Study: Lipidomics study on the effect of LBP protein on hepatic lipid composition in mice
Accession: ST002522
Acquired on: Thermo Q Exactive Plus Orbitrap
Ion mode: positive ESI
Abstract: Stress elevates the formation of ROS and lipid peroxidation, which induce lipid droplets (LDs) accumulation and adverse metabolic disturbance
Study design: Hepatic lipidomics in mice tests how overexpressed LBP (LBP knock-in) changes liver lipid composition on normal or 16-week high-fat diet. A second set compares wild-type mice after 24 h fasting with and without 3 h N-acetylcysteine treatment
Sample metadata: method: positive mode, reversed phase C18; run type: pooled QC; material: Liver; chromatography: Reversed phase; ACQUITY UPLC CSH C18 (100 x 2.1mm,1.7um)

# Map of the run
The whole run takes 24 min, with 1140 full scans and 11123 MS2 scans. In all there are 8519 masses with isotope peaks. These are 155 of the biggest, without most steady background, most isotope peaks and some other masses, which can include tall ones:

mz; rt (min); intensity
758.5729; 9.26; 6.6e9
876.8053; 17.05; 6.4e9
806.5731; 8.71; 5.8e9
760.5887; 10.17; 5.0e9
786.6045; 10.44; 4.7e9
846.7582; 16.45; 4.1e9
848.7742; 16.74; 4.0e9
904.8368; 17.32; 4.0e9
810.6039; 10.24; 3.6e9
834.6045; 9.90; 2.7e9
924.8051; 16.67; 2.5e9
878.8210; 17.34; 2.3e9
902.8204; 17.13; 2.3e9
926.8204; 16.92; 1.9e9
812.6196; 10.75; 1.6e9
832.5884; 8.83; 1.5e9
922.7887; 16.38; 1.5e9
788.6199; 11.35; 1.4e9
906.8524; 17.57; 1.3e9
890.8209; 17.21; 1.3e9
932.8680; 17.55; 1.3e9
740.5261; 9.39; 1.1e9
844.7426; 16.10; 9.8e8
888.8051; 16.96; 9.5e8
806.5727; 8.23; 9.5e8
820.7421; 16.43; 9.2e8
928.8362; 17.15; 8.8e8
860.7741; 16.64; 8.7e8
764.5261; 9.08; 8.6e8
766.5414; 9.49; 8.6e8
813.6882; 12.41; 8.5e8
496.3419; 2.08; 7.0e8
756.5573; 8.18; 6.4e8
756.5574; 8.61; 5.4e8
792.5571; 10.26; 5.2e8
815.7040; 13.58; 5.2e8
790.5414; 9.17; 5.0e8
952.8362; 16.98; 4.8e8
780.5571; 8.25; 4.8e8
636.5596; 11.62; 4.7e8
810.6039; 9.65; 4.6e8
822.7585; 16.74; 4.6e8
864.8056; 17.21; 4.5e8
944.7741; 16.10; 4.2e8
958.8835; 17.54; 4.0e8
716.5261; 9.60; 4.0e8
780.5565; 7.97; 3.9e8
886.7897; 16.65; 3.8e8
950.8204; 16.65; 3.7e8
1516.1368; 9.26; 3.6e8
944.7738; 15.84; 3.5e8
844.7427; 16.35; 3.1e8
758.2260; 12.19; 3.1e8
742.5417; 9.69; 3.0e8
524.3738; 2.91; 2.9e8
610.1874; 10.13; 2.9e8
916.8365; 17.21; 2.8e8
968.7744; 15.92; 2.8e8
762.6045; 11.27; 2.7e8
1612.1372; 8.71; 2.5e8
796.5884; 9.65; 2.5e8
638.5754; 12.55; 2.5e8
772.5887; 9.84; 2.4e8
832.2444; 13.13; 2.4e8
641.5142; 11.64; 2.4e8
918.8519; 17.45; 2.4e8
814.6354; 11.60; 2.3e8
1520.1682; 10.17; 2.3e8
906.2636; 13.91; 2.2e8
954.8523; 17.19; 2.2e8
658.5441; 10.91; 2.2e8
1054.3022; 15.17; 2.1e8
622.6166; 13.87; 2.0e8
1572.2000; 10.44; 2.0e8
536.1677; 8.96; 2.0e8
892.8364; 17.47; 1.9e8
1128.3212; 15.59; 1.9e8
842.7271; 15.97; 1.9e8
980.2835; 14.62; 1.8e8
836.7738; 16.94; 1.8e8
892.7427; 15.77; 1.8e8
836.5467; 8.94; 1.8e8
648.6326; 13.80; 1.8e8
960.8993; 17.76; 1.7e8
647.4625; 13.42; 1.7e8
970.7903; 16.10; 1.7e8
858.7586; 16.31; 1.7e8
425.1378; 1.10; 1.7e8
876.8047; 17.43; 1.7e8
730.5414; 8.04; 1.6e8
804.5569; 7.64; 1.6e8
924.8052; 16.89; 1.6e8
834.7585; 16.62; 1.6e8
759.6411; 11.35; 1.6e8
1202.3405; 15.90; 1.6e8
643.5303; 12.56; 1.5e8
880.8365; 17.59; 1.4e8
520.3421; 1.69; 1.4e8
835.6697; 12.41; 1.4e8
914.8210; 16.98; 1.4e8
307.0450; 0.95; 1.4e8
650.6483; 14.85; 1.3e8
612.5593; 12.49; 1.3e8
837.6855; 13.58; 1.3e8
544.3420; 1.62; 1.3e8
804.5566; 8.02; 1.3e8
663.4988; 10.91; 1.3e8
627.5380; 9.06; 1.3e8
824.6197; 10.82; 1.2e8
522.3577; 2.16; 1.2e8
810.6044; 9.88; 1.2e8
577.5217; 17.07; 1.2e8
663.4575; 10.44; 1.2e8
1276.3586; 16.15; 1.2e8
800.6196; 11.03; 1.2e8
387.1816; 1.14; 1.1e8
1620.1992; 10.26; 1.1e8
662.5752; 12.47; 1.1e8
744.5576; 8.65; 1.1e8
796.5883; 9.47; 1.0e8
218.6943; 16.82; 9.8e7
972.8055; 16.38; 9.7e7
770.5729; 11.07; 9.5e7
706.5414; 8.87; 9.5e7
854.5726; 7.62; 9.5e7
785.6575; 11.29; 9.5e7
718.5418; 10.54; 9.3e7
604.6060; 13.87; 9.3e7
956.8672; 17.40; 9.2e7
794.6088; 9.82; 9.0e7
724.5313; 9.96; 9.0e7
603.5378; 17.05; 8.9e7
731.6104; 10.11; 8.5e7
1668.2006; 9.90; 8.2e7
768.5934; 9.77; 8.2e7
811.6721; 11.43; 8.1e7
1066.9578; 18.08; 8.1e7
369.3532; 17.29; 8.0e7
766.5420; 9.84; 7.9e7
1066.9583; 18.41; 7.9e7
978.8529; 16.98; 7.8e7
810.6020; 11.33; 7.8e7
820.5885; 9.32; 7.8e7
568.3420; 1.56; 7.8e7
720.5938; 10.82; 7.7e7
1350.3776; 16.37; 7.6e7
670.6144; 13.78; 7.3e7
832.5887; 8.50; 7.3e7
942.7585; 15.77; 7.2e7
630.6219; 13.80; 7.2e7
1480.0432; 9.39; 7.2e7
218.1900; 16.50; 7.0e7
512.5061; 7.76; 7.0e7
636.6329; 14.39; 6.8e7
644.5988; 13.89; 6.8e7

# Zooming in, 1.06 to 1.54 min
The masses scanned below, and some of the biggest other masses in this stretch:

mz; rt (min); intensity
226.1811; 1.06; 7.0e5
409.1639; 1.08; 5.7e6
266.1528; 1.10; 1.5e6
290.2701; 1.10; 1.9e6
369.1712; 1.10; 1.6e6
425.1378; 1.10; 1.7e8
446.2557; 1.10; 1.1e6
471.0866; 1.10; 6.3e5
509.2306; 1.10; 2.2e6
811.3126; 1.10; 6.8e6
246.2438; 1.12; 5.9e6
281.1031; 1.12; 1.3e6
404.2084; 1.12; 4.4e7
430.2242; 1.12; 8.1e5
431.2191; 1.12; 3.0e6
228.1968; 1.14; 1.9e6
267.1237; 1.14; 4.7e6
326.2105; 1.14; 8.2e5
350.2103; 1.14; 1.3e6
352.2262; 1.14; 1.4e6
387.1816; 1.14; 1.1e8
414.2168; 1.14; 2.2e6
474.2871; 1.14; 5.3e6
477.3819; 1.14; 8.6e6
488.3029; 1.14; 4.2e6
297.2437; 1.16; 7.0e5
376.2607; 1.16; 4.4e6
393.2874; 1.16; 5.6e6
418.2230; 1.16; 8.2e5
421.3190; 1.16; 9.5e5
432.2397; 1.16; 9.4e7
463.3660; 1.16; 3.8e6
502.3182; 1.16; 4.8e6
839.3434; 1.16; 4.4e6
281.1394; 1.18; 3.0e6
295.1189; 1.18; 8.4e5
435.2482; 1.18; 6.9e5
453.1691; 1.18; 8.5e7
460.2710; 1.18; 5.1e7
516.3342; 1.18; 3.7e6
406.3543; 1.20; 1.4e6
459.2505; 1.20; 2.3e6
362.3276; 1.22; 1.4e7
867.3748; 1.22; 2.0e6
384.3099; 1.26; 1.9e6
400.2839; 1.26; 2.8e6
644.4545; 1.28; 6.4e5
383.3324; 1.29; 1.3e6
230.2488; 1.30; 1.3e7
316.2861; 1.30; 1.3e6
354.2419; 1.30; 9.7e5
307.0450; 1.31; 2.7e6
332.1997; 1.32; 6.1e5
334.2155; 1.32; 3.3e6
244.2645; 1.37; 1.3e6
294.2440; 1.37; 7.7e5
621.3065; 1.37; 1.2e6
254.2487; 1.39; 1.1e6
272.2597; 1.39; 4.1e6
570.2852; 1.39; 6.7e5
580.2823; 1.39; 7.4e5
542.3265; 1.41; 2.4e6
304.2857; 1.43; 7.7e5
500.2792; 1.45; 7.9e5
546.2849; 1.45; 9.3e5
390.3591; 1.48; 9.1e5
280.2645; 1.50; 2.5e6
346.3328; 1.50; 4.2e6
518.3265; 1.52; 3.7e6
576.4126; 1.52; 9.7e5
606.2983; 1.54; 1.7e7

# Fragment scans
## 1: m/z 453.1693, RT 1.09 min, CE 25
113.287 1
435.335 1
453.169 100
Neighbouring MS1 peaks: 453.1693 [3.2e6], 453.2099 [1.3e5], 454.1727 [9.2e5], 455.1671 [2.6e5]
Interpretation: Ion formula C24H30KO6+; adduct and structure open. Another ion of the same compound would help confirm this.

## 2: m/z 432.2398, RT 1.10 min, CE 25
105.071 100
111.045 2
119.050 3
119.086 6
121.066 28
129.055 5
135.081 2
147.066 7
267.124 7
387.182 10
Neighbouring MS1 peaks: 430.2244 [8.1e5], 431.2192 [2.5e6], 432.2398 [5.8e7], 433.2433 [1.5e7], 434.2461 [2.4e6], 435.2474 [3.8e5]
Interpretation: Appears at about the same time as scan 1, and together they fit one molecule, C24H30O6, as [M+K]+ there and [M+NH4]+ here. So this ion is probably C24H34NO6+.
Peak assignments: 105.071 C8H9+; 119.086 C9H11+; 121.066 C8H9O+; 129.055 C6H9O3+; 147.066 C6H11O4+; 387.182 C22H27O6+ (C2H7N lost)

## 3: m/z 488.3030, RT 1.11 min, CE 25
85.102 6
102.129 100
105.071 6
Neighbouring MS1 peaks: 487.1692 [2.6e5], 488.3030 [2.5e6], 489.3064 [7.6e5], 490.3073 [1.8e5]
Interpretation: Best ion formula, uncertain: C28H42NO6+. Estimated probability 0.81.
Peak assignments: 85.102 C6H13+; 102.129 C6H16N+; 105.071 C8H9+

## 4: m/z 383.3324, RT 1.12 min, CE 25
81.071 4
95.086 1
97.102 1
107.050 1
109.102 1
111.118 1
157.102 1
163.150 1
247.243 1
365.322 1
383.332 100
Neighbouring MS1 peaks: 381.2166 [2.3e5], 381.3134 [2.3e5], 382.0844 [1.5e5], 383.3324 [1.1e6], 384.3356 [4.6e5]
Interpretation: Ion formula C27H43O+; adduct and structure open. Estimated probability 1.00.
Peak assignments: 81.071 C6H9+; 95.086 C7H11+; 97.102 C7H13+; 107.050 C7H7O+; 109.102 C8H13+; 111.118 C8H15+; 157.102 C12H13+; 163.150 C12H19+; 247.243 C18H31+; 383.332 precursor

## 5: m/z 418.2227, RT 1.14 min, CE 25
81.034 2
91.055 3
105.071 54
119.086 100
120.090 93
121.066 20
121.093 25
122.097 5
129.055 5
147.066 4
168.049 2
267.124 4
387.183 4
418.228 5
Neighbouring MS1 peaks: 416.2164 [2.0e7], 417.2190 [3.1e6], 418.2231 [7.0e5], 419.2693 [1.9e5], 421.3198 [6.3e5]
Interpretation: Fragments with one fitting formula: 121.066 C8H9O+, 119.086 C9H11+, 105.071 C8H9+. No confident formula. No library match.

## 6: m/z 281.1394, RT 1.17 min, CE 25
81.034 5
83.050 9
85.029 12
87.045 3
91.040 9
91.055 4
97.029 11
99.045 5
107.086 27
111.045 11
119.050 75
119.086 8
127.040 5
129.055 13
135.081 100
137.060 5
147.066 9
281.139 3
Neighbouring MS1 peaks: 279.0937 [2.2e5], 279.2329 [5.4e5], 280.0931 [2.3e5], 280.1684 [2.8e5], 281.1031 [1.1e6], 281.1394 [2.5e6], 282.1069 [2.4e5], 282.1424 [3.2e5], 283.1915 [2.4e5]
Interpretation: Ion formula C15H21O5+; adduct and structure open. Estimated probability 0.96.
Peak assignments: 81.034 C5H5O+; 83.050 C5H7O+; 85.029 C4H5O2+; 91.040 C3H7O3+; 97.029 C5H5O2+; 99.045 C5H7O2+; 107.086 C8H11+; 111.045 C6H7O2+; 119.050 C8H7O+; 119.086 C9H11+; 127.040 C6H7O3+; 129.055 C6H9O3+; 135.081 C9H11O+; 137.060 C8H9O2+; 147.066 C6H11O4+; 281.139 precursor

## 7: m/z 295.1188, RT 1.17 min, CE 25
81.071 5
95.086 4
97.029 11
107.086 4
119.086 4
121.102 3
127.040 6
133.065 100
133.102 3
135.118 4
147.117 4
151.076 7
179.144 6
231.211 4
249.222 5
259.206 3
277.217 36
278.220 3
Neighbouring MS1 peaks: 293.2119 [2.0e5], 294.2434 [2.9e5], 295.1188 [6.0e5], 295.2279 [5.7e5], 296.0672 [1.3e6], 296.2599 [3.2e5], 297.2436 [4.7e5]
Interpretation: Ion formula C15H19O6+; adduct and structure open. Estimated probability 0.94.
Peak assignments: 81.071 C6H9+; 95.086 C7H11+; 97.029 C5H5O2+; 127.040 C6H7O3+; 133.065 C9H9O+; 151.076 C9H11O2+; 179.144 C12H19O+

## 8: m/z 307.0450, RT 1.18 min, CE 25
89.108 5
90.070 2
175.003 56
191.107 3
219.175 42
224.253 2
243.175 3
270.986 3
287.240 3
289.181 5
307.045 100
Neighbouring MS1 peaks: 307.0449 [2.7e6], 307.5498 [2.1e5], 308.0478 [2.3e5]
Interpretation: Tentatively Inosine, O=c1nc[nH]c2c1ncn2C1OC(CO)C(O)C1O or a related isomer (C10H12N4O5, [M+K]+). Another ion of the same compound would help confirm this. Estimated probability 0.56.
Peak assignments: 175.003 C5H4KN4O+; 307.045 precursor

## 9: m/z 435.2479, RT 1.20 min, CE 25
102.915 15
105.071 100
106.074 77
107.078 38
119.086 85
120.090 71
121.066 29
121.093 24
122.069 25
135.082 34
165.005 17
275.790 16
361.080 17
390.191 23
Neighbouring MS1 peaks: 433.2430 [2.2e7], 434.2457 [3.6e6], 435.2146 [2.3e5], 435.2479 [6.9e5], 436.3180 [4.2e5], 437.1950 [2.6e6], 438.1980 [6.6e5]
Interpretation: Mass differences fit C2H7N to 390.191. Fragments with one fitting formula: 135.082 C9H11O+, 121.066 C8H9O+, 119.086 C9H11+, 105.071 C8H9+. No confident formula. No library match.

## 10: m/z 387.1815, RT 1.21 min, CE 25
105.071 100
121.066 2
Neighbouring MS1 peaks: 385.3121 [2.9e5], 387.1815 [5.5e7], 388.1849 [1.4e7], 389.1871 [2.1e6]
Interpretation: [M+H]+ of C22H26O6; best candidate, uncertain: Cc1ccc(C2OC3COC(c4ccc(C)cc4)OC3C(C(O)CO)O2)cc1. Estimated probability 0.59.
Peak assignments: 105.071 C8H9+
Candidates for C22H26O6 [M+H]+, with the chance of each: Cc1ccc(C2OC3COC(c4ccc(C)cc4)OC3C(C(O)CO)O2)cc1, p=59%; something else, p=41%

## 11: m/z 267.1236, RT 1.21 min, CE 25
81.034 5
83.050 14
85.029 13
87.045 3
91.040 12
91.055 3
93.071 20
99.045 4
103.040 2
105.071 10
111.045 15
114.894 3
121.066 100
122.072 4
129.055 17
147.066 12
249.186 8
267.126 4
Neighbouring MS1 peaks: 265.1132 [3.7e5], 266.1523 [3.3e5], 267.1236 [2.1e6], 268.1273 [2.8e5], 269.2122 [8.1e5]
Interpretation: Ion formula C14H19O5+; adduct and structure open. Estimated probability 0.99.
Peak assignments: 81.034 C5H5O+; 83.050 C5H7O+; 85.029 C4H5O2+; 91.040 C3H7O3+; 93.071 C7H9+; 99.045 C5H7O2+; 105.071 C8H9+; 111.045 C6H7O2+; 121.066 C8H9O+; 129.055 C6H9O3+; 147.066 C6H11O4+; 267.126 precursor

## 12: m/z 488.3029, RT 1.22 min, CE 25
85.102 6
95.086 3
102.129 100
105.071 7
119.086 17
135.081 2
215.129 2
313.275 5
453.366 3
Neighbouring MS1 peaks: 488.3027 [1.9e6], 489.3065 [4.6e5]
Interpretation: Best ion formula, uncertain: C28H42NO6+. Estimated probability 0.81.
Peak assignments: 85.102 C6H13+; 102.129 C6H16N+; 105.071 C8H9+; 119.086 C9H11+

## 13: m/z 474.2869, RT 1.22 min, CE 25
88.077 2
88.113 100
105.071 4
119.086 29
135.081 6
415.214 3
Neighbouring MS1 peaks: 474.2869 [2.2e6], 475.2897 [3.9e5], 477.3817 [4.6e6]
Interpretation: Best ion formula, uncertain: C27H40NO6+. This scan alone may not settle the call. Estimated probability 0.89.
Peak assignments: 88.113 C5H14N+; 119.086 C9H11+; 135.081 C9H11O+

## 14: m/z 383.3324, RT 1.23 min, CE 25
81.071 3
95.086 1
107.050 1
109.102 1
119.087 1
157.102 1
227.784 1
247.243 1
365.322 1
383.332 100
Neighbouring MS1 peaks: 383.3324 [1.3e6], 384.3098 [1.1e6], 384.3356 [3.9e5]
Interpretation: Ion formula C27H43O+; adduct and structure open. Estimated probability 1.00. Class: Steroids and steroid derivatives.
Peak assignments: 81.071 C6H9+; 95.086 C7H11+; 107.050 C7H7O+; 109.102 C8H13+; 119.087 C9H11+; 157.102 C12H13+; 365.322 C27H41+ (H2O lost); 383.332 precursor

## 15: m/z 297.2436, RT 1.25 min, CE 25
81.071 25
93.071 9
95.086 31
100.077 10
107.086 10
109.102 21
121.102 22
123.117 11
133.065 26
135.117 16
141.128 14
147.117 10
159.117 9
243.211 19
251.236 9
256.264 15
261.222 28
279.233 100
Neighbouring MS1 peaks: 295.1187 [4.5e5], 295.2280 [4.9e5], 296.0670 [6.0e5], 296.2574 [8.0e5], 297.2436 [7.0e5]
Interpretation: Ion formula C18H33O3+; adduct and structure open. Estimated probability 1.00.
Peak assignments: 81.071 C6H9+; 93.071 C7H9+; 95.086 C7H11+; 107.086 C8H11+; 109.102 C8H13+; 121.102 C9H13+; 123.117 C9H15+; 133.065 C9H9O+; 135.117 C10H15+; 141.128 C9H17O+; 147.117 C11H15+

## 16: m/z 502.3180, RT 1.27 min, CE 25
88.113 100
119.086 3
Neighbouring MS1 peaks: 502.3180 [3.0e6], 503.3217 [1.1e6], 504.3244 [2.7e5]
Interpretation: Fragments with one fitting formula: 88.113 C5H14N+. Ranked ion formulas (unconfirmed): C29H44NO6+, score 0.74. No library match.

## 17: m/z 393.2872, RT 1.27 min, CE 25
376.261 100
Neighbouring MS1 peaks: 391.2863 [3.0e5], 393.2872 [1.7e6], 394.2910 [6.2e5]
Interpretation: Best ion formula, uncertain: C21H37N4O3+. This scan alone may not settle the call.

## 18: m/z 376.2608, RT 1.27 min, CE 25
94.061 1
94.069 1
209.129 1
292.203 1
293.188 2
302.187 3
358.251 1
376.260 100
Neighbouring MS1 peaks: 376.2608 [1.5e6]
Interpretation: Elutes with scan 17, and the two masses fit one molecule, C21H33N3O3, as [M+NH4]+ there and [M+H]+ here. So this ion is probably C21H34N3O3+.

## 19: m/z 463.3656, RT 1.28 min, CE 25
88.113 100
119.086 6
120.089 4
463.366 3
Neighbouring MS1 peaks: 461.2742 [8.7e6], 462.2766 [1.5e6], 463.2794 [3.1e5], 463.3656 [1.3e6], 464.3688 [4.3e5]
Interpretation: Fragments with one fitting formula: 119.086 C9H11+, 88.113 C5H14N+. Ranked ion formulas (unconfirmed): C26H47N4O3+, score 0.11. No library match.

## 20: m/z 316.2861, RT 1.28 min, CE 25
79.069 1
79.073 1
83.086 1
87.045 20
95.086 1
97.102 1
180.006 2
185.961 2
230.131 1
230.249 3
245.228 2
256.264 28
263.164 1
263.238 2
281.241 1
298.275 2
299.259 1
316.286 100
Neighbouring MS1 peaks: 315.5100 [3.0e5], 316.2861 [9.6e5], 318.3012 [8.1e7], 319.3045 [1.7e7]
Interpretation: Ion formula C18H38NO3+; adduct and structure open.

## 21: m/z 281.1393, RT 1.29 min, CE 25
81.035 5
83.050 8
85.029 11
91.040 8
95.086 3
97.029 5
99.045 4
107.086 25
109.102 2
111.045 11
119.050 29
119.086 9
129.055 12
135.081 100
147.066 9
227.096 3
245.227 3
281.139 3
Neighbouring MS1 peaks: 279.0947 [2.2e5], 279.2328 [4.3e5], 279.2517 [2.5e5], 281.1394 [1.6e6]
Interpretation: Ion formula C15H21O5+; adduct and structure open. Estimated probability 0.99.
Peak assignments: 81.035 C5H5O+; 83.050 C5H7O+; 85.029 C4H5O2+; 91.040 C3H7O3+; 97.029 C5H5O2+; 107.086 C8H11+; 111.045 C6H7O2+; 119.050 C8H7O+; 119.086 C9H11+; 129.055 C6H9O3+; 135.081 C9H11O+; 147.066 C6H11O4+; 281.139 precursor
Candidates for C15H22O6 [M+H-H2O]+, with the chance of each: Cc1ccc(C2OC(CO)C(O)C(C(O)CO)O2)cc1C, p=9%; Cc1ccc(C2OCC(O)C(C(O)C(O)CO)O2)c(C)c1, p=5%; something else, p=86%

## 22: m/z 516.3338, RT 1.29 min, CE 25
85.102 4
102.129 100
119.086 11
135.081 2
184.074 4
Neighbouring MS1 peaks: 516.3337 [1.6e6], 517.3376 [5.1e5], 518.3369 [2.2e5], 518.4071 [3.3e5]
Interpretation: Ranked ion formulas (unconfirmed): C30H46NO6+, score 0.82. If C30H46NO6+: fragment formulas: 119.086 C9H11+, 102.129 C6H16N+, 85.102 C6H13+. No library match.

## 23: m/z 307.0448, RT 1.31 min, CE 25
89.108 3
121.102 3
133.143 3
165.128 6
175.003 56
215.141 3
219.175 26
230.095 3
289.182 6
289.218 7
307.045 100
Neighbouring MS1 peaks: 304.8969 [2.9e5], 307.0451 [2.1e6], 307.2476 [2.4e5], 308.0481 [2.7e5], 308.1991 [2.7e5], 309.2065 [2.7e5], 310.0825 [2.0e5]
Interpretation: Mass differences fit C5H8O4 to 175.003. Fragments with one fitting formula: 89.108 C4H13N2+. No confident formula. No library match.

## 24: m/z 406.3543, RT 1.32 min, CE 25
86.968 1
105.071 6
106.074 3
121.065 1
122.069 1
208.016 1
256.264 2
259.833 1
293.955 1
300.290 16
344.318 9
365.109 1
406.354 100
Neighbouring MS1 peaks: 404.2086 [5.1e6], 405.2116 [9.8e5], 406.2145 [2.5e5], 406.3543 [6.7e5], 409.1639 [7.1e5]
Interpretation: Best ion formula, uncertain: C22H48NO5+. This scan alone may not settle the call.

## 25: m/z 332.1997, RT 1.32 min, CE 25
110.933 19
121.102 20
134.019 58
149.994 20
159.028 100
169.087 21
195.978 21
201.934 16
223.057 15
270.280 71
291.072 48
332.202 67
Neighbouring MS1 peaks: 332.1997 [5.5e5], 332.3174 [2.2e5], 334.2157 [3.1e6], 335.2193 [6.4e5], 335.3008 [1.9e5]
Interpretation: Best ion formula, uncertain: C18H31KNO2+. Another ion of the same compound would help confirm this.

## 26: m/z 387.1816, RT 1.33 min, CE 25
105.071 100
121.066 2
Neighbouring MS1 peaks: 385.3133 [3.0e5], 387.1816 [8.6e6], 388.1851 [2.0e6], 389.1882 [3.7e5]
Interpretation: Best ion formula, uncertain: C22H27O6+. Estimated probability 0.86.
Peak assignments: 105.071 C8H9+

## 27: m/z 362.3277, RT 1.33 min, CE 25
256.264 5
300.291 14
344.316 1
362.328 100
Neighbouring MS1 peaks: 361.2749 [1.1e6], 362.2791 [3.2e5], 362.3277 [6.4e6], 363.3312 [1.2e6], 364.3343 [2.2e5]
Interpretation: Best ion formula, uncertain: C20H44NO4+. This scan alone may not settle the call.

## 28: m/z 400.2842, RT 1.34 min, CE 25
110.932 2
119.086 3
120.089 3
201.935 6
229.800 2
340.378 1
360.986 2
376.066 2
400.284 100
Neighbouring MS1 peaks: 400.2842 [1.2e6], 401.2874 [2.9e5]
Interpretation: Appears at about the same time as scan 27, and together they fit one molecule, C20H43NO4, as [M+H]+ there and [M+K]+ here. The ion is then C20H43KNO4+.

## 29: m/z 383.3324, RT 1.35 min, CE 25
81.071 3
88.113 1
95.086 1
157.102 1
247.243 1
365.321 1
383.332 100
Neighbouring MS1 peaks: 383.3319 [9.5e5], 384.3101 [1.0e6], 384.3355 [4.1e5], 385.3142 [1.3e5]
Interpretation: Ion C27H43O+, likely [M+H]+ of C27H42O; structure open. Estimated probability 0.80.
Peak assignments: 81.071 C6H9+; 95.086 C7H11+; 157.102 C12H13+; 247.243 C18H31+; 383.332 precursor
Candidates, with the chance of each: 3,5-cholestadien-7-one, CC(C)CCCC(C)C1CCC2C3C(=O)C=C4C=CCCC4(C)C3CCC12C as [M+H]+, p=51%; CC(C)CCCC(C)C1CCC2C3=CC=C4CC(=O)CCC4(C)C3CCC21C as [M+H]+, p=13%; 7-Oxocholesterol, CC(C)CCCC(C)C1CCC2C3C(=O)C=C4CC(O)CCC4(C)C3CCC12C as [M+H-H2O]+, p=4%; CC(C)CCCC(C)C1CCC2C3C(C=O)=C4C=CCCC4(C)C3CCC12C as [M+H]+, p=4%; something else, p=28%

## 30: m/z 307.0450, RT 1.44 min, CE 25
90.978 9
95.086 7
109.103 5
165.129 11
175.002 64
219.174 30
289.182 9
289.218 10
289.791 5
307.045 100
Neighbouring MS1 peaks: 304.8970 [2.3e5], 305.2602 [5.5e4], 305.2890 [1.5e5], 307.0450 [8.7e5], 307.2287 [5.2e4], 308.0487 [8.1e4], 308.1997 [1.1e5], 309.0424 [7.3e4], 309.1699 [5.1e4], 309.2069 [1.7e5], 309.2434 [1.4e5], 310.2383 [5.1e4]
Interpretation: Mass differences fit C5H8O4 to 175.002. Fragments with one fitting formula: 95.086 C7H11+. No confident formula. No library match.

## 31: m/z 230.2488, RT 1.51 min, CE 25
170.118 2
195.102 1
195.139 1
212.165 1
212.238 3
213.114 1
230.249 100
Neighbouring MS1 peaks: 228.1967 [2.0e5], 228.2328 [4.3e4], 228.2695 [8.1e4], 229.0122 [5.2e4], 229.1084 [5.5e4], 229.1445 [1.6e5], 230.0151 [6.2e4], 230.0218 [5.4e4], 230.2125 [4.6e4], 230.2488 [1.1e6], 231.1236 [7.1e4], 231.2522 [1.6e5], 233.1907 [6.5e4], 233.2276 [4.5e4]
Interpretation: Ion formula C14H32NO+; adduct and structure open. This scan alone may not settle the call.

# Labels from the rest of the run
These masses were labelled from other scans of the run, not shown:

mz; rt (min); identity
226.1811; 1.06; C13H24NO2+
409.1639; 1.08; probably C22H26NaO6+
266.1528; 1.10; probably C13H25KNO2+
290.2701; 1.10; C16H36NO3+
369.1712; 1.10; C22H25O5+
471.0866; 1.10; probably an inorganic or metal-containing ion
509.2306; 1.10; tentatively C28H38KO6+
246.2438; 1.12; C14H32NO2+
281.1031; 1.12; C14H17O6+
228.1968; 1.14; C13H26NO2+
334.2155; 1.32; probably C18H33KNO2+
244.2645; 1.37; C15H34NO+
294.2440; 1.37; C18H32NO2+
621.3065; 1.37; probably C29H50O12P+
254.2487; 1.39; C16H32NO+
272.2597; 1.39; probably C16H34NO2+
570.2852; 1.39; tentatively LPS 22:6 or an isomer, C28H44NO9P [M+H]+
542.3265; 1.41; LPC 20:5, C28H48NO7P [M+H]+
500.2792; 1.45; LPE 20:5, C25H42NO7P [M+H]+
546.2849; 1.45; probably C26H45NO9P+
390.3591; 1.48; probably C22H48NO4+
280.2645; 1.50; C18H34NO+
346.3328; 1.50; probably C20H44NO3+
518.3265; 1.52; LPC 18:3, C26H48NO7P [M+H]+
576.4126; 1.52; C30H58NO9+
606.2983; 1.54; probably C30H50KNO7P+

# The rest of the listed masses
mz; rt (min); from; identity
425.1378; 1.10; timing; probably [M+K]+ of the molecule that gives 387.1816 (C22H26O6)
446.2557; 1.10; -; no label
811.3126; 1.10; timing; probably [2M+K]+ of the molecule that gives 387.1816 (C22H26O6)
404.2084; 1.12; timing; probably [M+NH4]+ of the molecule that gives 387.1816 (C22H26O6)
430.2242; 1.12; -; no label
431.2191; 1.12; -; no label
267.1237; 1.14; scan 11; C14H19O5+
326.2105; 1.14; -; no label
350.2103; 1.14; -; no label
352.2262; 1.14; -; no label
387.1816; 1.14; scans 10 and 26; tentatively Cc1ccc(C2OC3COC(c4ccc(C)cc4)OC3C(C(O)CO)O2)cc1, C22H26O6 [M+H]+
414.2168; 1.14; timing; probably [M+K]+ of the molecule that gives 393.2874 (tentatively C21H33N3O3)
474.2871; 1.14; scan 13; tentatively C27H40NO6+
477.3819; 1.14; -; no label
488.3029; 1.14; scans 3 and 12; tentatively C28H42NO6+
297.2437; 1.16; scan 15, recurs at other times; C18H33O3+ (perhaps background, or a peak's tail)
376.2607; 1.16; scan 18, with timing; probably [M+H]+ of the molecule that gives 393.2874 (tentatively C21H33N3O3)
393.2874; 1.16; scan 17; tentatively C21H37N4O3+, which with 376.2607 and 414.2168 fits [M+NH4]+ of C21H33N3O3
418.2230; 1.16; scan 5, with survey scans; probably an isotope peak of 415.2130
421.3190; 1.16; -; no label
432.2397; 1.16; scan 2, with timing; probably [M+NH4]+ of the molecule that gives 453.1691 (C24H30O6)
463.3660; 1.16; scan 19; no label
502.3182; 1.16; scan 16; no label
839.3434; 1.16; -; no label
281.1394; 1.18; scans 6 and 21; C15H21O5+
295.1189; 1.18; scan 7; C15H19O6+
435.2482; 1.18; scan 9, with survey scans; probably an isotope peak of 432.2397
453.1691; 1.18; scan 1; probably C24H30KO6+, which with 432.2397 and 867.3748 fits [M+K]+ of C24H30O6
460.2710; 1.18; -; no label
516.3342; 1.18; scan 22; no label
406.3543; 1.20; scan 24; tentatively C22H48NO5+
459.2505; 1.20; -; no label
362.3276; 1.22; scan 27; tentatively C20H44NO4+, which with 384.3099 and 400.2839 fits [M+H]+ of C20H43NO4
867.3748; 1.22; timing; probably [2M+K]+ of the molecule that gives 453.1691 (C24H30O6)
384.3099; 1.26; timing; probably [M+Na]+ of the molecule that gives 362.3276 (tentatively C20H43NO4)
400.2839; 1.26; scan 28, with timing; probably [M+K]+ of the molecule that gives 362.3276 (tentatively C20H43NO4)
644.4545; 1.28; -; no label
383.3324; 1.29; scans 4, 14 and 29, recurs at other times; probably C27H42O [M+H]+ (perhaps background, or a peak's tail)
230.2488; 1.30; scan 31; probably C14H32NO+
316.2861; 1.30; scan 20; probably C18H38NO3+
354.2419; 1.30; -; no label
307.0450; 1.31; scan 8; tentatively Inosine or an isomer, C10H12N4O5 [M+K]+
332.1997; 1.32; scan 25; tentatively C18H31KNO2+
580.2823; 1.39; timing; probably [M+K]+ of the molecule that gives 542.3265 (LPC 20:5)
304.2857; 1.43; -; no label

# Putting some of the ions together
- At 1.14 min, 4 masses probably come from one molecule, tentatively Cc1ccc(C2OC3COC(c4ccc(C)cc4)OC3C(C(O)CO)O2)cc1 (C22H26O6): 387.1816 [M+H]+, 404.2084 [M+NH4]+, 425.1378 [M+K]+ and 811.3126 [2M+K]+.
- At 1.16 min, 3 masses probably come from one molecule, C21H33N3O3: 393.2874 [M+NH4]+, 376.2607 [M+H]+ and 414.2168 [M+K]+.
- At 1.18 min, 3 masses probably come from one molecule, C24H30O6: 453.1691 [M+K]+, 432.2397 [M+NH4]+ and 867.3748 [2M+K]+.
- At 1.22 min, 3 masses probably come from one molecule, C20H43NO4: 362.3276 [M+H]+, 384.3099 [M+Na]+ and 400.2839 [M+K]+.
- At 1.41 min, 2 masses probably come from one molecule, LPC 20:5 (C28H48NO7P): 542.3265 [M+H]+ and 580.2823 [M+K]+.